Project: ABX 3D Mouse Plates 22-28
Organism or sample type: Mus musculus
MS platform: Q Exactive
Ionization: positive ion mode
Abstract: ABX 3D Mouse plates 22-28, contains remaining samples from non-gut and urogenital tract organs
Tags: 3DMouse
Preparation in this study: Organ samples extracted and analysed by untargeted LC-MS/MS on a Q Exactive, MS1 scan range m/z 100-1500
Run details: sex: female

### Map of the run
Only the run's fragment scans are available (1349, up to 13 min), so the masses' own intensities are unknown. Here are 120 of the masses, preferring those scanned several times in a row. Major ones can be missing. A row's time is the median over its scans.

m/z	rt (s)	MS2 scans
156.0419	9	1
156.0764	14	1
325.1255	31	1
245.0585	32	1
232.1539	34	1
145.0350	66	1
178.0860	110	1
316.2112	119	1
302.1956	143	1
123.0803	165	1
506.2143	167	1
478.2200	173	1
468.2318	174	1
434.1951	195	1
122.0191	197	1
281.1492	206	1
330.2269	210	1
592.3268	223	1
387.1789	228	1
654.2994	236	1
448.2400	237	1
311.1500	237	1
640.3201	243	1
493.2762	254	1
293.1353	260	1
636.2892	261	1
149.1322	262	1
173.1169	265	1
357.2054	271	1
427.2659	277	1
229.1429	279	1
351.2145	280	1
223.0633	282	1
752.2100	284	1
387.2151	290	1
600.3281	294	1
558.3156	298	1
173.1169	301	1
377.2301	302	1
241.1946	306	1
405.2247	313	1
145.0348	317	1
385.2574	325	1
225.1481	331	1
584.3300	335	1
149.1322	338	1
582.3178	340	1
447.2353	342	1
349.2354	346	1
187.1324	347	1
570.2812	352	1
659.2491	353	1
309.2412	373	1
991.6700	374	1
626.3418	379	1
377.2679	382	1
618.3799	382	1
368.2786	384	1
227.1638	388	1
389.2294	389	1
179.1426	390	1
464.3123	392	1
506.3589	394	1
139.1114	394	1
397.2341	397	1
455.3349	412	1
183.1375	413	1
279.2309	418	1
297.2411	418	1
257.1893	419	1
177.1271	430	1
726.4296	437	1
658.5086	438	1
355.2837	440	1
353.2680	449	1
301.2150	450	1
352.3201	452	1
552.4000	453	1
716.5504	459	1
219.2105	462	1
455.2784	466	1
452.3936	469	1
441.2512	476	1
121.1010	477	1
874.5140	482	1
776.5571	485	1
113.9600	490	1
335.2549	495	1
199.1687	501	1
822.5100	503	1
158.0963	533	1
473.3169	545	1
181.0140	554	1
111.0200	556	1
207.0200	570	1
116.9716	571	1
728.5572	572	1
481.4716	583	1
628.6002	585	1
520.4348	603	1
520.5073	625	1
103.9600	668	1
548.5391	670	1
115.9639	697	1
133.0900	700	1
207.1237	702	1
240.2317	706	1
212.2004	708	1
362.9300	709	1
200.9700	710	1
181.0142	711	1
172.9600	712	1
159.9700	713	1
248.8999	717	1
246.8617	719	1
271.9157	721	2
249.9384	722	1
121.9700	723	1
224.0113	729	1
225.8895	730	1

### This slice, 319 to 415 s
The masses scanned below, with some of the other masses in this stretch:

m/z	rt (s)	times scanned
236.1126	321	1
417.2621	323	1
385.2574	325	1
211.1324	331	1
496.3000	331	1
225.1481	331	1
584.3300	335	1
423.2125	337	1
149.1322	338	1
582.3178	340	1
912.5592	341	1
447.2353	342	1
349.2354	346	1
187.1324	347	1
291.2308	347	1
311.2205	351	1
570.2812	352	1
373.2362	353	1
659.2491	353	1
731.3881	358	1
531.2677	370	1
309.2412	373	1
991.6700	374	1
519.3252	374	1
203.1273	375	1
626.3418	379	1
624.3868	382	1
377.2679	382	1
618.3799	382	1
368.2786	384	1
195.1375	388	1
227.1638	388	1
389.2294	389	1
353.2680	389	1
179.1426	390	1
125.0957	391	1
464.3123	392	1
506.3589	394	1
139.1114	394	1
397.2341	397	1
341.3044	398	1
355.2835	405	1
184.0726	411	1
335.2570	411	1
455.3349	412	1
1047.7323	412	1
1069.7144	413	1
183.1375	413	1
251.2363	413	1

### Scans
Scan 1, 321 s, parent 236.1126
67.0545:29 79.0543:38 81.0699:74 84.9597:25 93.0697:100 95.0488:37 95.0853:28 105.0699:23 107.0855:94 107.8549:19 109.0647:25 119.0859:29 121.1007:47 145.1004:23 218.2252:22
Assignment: [M+NH4]+ of C9H14O6; best candidate, uncertain: triacetin, CC(=O)OCC(COC(C)=O)OC(C)=O. This ion alone may not settle the call. Estimated probability 0.54.
Peaks: 109.0647 C7H9O+; 107.0855 C8H11+; 105.0699 C8H9+; 95.0853 C7H11+; 95.0488 C6H7O+; 93.0697 C7H9+; 81.0699 C6H9+; 79.0543 C6H7+; 67.0545 C5H7+

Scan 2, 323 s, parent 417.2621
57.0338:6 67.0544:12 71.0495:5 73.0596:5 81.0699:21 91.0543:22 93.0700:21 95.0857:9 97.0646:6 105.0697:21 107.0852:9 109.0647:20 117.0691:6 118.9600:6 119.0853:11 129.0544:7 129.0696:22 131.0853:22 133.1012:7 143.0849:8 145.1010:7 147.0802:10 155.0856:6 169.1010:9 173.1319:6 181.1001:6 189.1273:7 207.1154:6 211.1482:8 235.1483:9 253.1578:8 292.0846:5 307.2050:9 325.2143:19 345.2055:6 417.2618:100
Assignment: The ion is C25H37O5+. Estimated probability 0.99.
Peaks: 417.2618 C25H37O5+ (precursor); 345.2055 C21H29O4+ (loss of C4H8O); 307.2050 C22H27O+; 253.1578 C18H21O+; 211.1482 C16H19+; 189.1273 C13H17O+; 181.1001 C14H13+; 173.1319 C13H17+; 169.1010 C13H13+; 155.0856 C12H11+; 147.0802 C10H11O+; 145.1010 C11H13+; 143.0849 C11H11+; 133.1012 C10H13+; 131.0853 C10H11+; 129.0696 C10H9+; 129.0544 C6H9O3+; 119.0853 C9H11+; 117.0691 C9H9+; 109.0647 C7H9O+; 107.0852 C8H11+; 105.0697 C8H9+; 97.0646 C6H9O+; 95.0857 C7H11+; 93.0700 C7H9+; 91.0543 C7H7+; 81.0699 C6H9+; 71.0495 C4H7O+; 67.0544 C5H7+; 57.0338 C3H5O+

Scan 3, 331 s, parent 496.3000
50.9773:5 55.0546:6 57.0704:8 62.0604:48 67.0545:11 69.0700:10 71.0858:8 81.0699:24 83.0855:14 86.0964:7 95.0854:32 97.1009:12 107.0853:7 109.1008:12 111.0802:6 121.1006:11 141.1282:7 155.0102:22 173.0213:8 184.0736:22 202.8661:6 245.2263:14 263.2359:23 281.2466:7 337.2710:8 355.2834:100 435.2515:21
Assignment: The ion is C23H47NO8P+. Estimated probability 1.00. Class: Glycerophospholipids.
Peaks: 435.2515 C21H40O7P+ (loss of C2H7NO); 355.2834 C21H39O4+; 281.2466 C18H33O2+; 263.2359 C18H31O+; 245.2263 C18H29+; 184.0736 C5H15NO4P+; 173.0213 C3H10O6P+; 155.0102 C3H8O5P+; 121.1006 C9H13+; 111.0802 C7H11O+; 109.1008 C8H13+; 107.0853 C8H11+; 97.1009 C7H13+; 95.0854 C7H11+; 86.0964 C5H12N+; 83.0855 C6H11+; 81.0699 C6H9+; 71.0858 C5H11+; 69.0700 C5H9+; 67.0545 C5H7+; 62.0604 C2H8NO+; 57.0704 C4H9+; 55.0546 C4H7+

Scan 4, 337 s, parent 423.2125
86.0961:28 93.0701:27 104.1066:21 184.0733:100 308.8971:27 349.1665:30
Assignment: Small ions: 104.1066 C5H14NO+, 93.0701 C7H9+, 86.0961 C5H12N+. Possible markers: 104.1066 (choline).

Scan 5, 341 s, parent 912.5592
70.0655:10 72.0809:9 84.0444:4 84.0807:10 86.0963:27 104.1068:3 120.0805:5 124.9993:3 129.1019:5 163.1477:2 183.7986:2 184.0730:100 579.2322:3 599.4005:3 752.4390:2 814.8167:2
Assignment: Small ions: 129.1019 C6H13N2O+, 86.0963 C5H12N+, 84.0807 C5H10N+, 72.0809 C4H10N+, 70.0655 C4H8N+.

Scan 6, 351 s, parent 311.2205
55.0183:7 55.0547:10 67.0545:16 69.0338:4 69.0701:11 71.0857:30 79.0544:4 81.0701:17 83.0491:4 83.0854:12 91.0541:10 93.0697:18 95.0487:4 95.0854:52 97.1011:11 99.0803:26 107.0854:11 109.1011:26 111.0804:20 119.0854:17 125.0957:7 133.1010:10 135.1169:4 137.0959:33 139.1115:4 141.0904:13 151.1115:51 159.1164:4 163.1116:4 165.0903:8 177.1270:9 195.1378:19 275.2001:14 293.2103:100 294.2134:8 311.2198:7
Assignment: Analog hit: FA 18:1;O2 | [M+H-H2O]+ | delta +13.9793 | +O -H2. That gives C18H31O4+. Most simply CH2 oxidized to a carbonyl, position undetermined. The scaffold is a hypothesis.
Peaks: 311.2198 C18H31O4+ (precursor); 293.2103 C18H29O3+ (loss of H2O); 275.2001 C18H27O2+ (loss of 2 H2O); 195.1378 C12H19O2+; 177.1270 C12H17O+; 165.0903 C10H13O2+; 163.1116 C11H15O+; 159.1164 C12H15+; 151.1115 C10H15O+; 137.0959 C9H13O+; 135.1169 C10H15+; 133.1010 C10H13+; 119.0854 C9H11+; 111.0804 C7H11O+; 109.1011 C8H13+; 107.0854 C8H11+; 99.0803 C6H11O+; 97.1011 C7H13+; 95.0854 C7H11+; 95.0487 C6H7O+; 93.0697 C7H9+; 91.0541 C7H7+; 83.0854 C6H11+; 83.0491 C5H7O+; 81.0701 C6H9+; 79.0544 C6H7+; 71.0857 C5H11+; 69.0701 C5H9+; 69.0338 C4H5O+; 67.0545 C5H7+; 55.0547 C4H7+

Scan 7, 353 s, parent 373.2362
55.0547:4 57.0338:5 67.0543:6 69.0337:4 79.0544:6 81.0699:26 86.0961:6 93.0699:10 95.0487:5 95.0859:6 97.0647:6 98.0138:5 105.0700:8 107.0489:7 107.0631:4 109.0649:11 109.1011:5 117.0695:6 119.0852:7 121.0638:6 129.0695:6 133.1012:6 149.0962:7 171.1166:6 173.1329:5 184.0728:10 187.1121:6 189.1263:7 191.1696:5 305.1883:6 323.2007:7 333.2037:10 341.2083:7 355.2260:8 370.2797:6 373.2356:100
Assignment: The ion is best explained as C23H33O4+.
Peaks: 373.2356 C23H33O4+ (precursor); 355.2260 C23H31O3+ (loss of H2O); 323.2007 C22H27O2+; 305.1883 C22H25O+; 189.1263 C13H17O+; 187.1121 C13H15O+; 173.1329 C13H17+; 171.1166 C13H15+; 149.0962 C10H13O+; 133.1012 C10H13+; 129.0695 C10H9+; 121.0638 C8H9O+; 119.0852 C9H11+; 117.0695 C9H9+; 109.1011 C8H13+; 109.0649 C7H9O+; 107.0489 C7H7O+; 105.0700 C8H9+; 97.0647 C6H9O+; 95.0859 C7H11+; 95.0487 C6H7O+; 93.0699 C7H9+; 81.0699 C6H9+; 79.0544 C6H7+; 69.0337 C4H5O+; 67.0543 C5H7+; 57.0338 C3H5O+; 55.0547 C4H7+

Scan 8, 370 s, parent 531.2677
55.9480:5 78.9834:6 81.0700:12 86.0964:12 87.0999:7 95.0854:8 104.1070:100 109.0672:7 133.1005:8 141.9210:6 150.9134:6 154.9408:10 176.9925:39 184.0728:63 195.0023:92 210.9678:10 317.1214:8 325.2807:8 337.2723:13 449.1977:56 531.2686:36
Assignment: Small ions: 133.1005 C10H13+, 104.1070 C5H14NO+, 95.0854 C7H11+, 86.0964 C5H12N+, 81.0700 C6H9+. Possible markers: 104.1070 (choline).

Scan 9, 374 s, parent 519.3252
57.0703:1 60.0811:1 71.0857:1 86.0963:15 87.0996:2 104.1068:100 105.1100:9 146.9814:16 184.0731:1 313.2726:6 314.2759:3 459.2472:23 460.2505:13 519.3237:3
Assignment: Tentatively the lipid LPC 16:0 (C24H50NO7P, [M+Na]+). The selected precursor is its M+1 isotope peak. Estimated probability 0.54.

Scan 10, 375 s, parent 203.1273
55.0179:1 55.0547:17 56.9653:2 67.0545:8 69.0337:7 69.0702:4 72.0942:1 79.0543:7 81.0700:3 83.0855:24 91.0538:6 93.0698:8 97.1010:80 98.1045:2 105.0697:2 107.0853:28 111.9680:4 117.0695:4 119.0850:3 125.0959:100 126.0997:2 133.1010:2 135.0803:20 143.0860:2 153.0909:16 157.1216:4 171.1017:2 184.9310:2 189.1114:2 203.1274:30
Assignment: The ion is C10H19O4+. Estimated probability 1.00.
Peaks: 203.1274 C10H19O4+ (precursor); 157.1216 C9H17O2+ (loss of CH2O2); 153.0909 C9H13O2+; 135.0803 C9H11O+; 125.0959 C8H13O+ (loss of C2H6O3); 107.0853 C8H11+; 97.1010 C7H13+; 93.0698 C7H9+; 91.0538 C7H7+; 83.0855 C6H11+; 79.0543 C6H7+; 69.0337 C4H5O+; 67.0545 C5H7+; 55.0547 C4H7+

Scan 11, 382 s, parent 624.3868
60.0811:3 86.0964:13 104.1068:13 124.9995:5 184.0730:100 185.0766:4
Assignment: The ion is C30H59NO10P+. Estimated probability 0.99. Class: Glycerophospholipids.
Peaks: 184.0730 C5H15NO4P+; 124.9995 C2H6O4P+; 104.1068 C5H14NO+; 86.0964 C5H12N+

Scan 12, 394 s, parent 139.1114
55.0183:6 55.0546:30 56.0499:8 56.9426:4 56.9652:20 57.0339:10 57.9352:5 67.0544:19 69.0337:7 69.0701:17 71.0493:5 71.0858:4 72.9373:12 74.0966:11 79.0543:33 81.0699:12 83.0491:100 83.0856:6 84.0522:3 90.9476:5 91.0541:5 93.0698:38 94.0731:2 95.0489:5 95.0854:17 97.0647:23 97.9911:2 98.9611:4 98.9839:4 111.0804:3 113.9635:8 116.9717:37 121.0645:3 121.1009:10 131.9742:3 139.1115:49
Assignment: The ion is C9H15O+. Estimated probability 1.00.
Ranked candidates for C9H14O [M+H]+: 25% 2,4-Nonadienal, CCCCC=CC=CC=O; 75% something else
Peaks: 139.1115 C9H15O+ (precursor); 121.1009 C9H13+ (loss of H2O); 97.0647 C6H9O+ (loss of C3H6); 95.0854 C7H11+ (loss of C2H4O); 95.0489 C6H7O+ (loss of C3H8); 93.0698 C7H9+ (loss of C2H6O); 91.0541 C7H7+; 83.0856 C6H11+ (loss of C3H4O); 83.0491 C5H7O+ (loss of C4H8); 81.0699 C6H9+ (loss of C3H6O); 79.0543 C6H7+ (loss of C3H8O); 71.0493 C4H7O+ (loss of C5H8); 69.0701 C5H9+ (loss of C4H6O); 69.0337 C4H5O+ (loss of C5H10); 67.0544 C5H7+ (loss of C4H8O); 57.0339 C3H5O+ (loss of C6H10); 55.0546 C4H7+ (loss of C5H8O); 55.0183 C3H3O+ (loss of C6H12)

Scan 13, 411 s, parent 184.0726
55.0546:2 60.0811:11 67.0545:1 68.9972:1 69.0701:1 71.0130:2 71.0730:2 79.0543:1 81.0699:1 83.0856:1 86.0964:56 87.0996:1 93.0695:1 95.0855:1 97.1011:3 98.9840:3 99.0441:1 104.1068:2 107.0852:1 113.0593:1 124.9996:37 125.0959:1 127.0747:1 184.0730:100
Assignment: The ion is C5H15NO4P+. Estimated probability 1.00.
Peaks: 184.0730 C5H15NO4P+ (precursor); 124.9996 C2H6O4P+ (loss of C3H9N); 98.9840 H4O4P+ (loss of C5H11N); 86.0964 C5H12N+ (loss of H3PO4); 60.0811 C3H10N+

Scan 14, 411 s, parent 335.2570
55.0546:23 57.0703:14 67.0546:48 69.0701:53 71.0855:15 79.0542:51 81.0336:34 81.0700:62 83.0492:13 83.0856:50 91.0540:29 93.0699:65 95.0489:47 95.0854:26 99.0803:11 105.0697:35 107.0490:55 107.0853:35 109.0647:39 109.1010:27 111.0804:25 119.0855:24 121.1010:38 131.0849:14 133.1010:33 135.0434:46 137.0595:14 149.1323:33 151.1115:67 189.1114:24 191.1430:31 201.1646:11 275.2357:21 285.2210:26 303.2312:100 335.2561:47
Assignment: The ion is C21H35O3+. Estimated probability 1.00.
Peaks: 335.2561 C21H35O3+ (precursor); 303.2312 C20H31O2+ (loss of CH4O); 285.2210 C20H29O+; 275.2357 C19H31O+ (loss of C2H4O2); 191.1430 C13H19O+; 151.1115 C10H15O+; 149.1323 C11H17+; 137.0595 C8H9O2+; 135.0434 C8H7O2+; 133.1010 C10H13+; 131.0849 C10H11+; 121.1010 C9H13+; 119.0855 C9H11+; 111.0804 C7H11O+; 109.1010 C8H13+; 109.0647 C7H9O+; 107.0853 C8H11+; 107.0490 C7H7O+; 105.0697 C8H9+; 99.0803 C6H11O+; 95.0854 C7H11+; 95.0489 C6H7O+; 93.0699 C7H9+; 91.0540 C7H7+; 83.0856 C6H11+; 83.0492 C5H7O+; 81.0700 C6H9+; 81.0336 C5H5O+; 79.0542 C6H7+; 71.0855 C5H11+; 69.0701 C5H9+; 67.0546 C5H7+; 57.0703 C4H9+; 55.0546 C4H7+

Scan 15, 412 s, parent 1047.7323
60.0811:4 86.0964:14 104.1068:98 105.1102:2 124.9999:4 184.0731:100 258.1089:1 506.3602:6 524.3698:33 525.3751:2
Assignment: The ion is C52H109N2O14P2+. Estimated probability 0.99. Class: Glycerophospholipids.
Peaks: 184.0731 C5H15NO4P+; 104.1068 C5H14NO+; 86.0964 C5H12N+

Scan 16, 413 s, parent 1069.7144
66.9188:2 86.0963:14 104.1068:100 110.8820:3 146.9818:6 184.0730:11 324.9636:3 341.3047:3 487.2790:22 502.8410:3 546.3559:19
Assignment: The ion is C52H108N2NaO14P2+. Estimated probability 0.99. Class: Glycerophospholipids.
Peaks: 146.9818 C2H5NaO4P+; 104.1068 C5H14NO+; 86.0963 C5H12N+

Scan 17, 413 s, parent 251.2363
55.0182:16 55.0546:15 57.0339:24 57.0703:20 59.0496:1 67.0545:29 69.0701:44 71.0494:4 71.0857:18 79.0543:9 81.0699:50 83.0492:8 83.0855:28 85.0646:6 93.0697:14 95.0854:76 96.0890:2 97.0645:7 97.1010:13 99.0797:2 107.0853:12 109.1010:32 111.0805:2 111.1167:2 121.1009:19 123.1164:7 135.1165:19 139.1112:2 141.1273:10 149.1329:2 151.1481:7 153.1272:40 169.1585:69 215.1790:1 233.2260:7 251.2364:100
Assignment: C17H31O+; most likely C17H30O as [M+H]+. No structure assigned. Estimated probability 0.85. Class: Organooxygen compounds.
Ranked candidates for C17H30O [M+H]+: 11% CCCCCCCCC(=O)C=CC1CCCCC1 (in silico); 89% something else
Peaks: 251.2364 C17H31O+ (precursor); 233.2260 C17H29+ (loss of H2O); 169.1585 C11H21O+ (loss of C6H10); 153.1272 C10H17O+ (loss of C7H14); 151.1481 C11H19+; 141.1273 C9H17O+; 135.1165 C10H15+; 123.1164 C9H15+; 121.1009 C9H13+; 109.1010 C8H13+; 107.0853 C8H11+; 97.1010 C7H13+; 97.0645 C6H9O+; 95.0854 C7H11+; 93.0697 C7H9+; 85.0646 C5H9O+; 83.0855 C6H11+; 83.0492 C5H7O+; 81.0699 C6H9+; 79.0543 C6H7+; 71.0857 C5H11+; 71.0494 C4H7O+; 69.0701 C5H9+; 67.0545 C5H7+; 57.0703 C4H9+; 57.0339 C3H5O+; 55.0546 C4H7+; 55.0182 C3H3O+

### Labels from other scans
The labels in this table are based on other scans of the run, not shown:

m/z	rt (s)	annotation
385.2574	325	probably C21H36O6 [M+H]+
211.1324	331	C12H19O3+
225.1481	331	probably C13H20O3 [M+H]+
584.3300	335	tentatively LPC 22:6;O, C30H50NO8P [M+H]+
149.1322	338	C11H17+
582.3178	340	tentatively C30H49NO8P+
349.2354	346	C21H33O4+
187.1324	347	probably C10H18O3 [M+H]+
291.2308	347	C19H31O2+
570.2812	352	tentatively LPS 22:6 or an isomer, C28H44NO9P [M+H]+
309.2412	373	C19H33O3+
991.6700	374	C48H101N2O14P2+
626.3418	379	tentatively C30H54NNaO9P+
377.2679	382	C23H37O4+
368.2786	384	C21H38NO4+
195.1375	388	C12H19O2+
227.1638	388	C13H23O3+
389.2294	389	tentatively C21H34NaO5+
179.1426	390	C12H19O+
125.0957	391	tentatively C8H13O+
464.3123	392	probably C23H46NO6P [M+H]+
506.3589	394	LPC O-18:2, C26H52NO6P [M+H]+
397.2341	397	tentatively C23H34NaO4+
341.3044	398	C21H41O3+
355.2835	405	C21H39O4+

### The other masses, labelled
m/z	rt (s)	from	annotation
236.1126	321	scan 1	tentatively triacetin, C9H14O6 [M+NH4]+
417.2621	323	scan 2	C25H37O5+
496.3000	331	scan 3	C23H47NO8P+
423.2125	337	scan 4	unknown
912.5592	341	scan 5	unknown
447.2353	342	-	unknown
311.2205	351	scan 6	C18H31O4+
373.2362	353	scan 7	C23H33O4+
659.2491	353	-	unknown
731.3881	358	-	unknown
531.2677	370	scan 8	unknown
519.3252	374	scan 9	perhaps an isotope peak of C24H50NNaO7P+
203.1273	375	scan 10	C10H19O4+
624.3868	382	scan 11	C30H59NO10P+
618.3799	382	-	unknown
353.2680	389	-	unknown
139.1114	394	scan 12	C9H15O+
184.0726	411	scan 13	C5H15NO4P+
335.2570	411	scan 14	C21H35O3+
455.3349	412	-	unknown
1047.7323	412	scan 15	C52H109N2O14P2+
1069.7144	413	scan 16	C52H108N2NaO14P2+
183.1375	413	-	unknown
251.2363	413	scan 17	probably C17H30O [M+H]+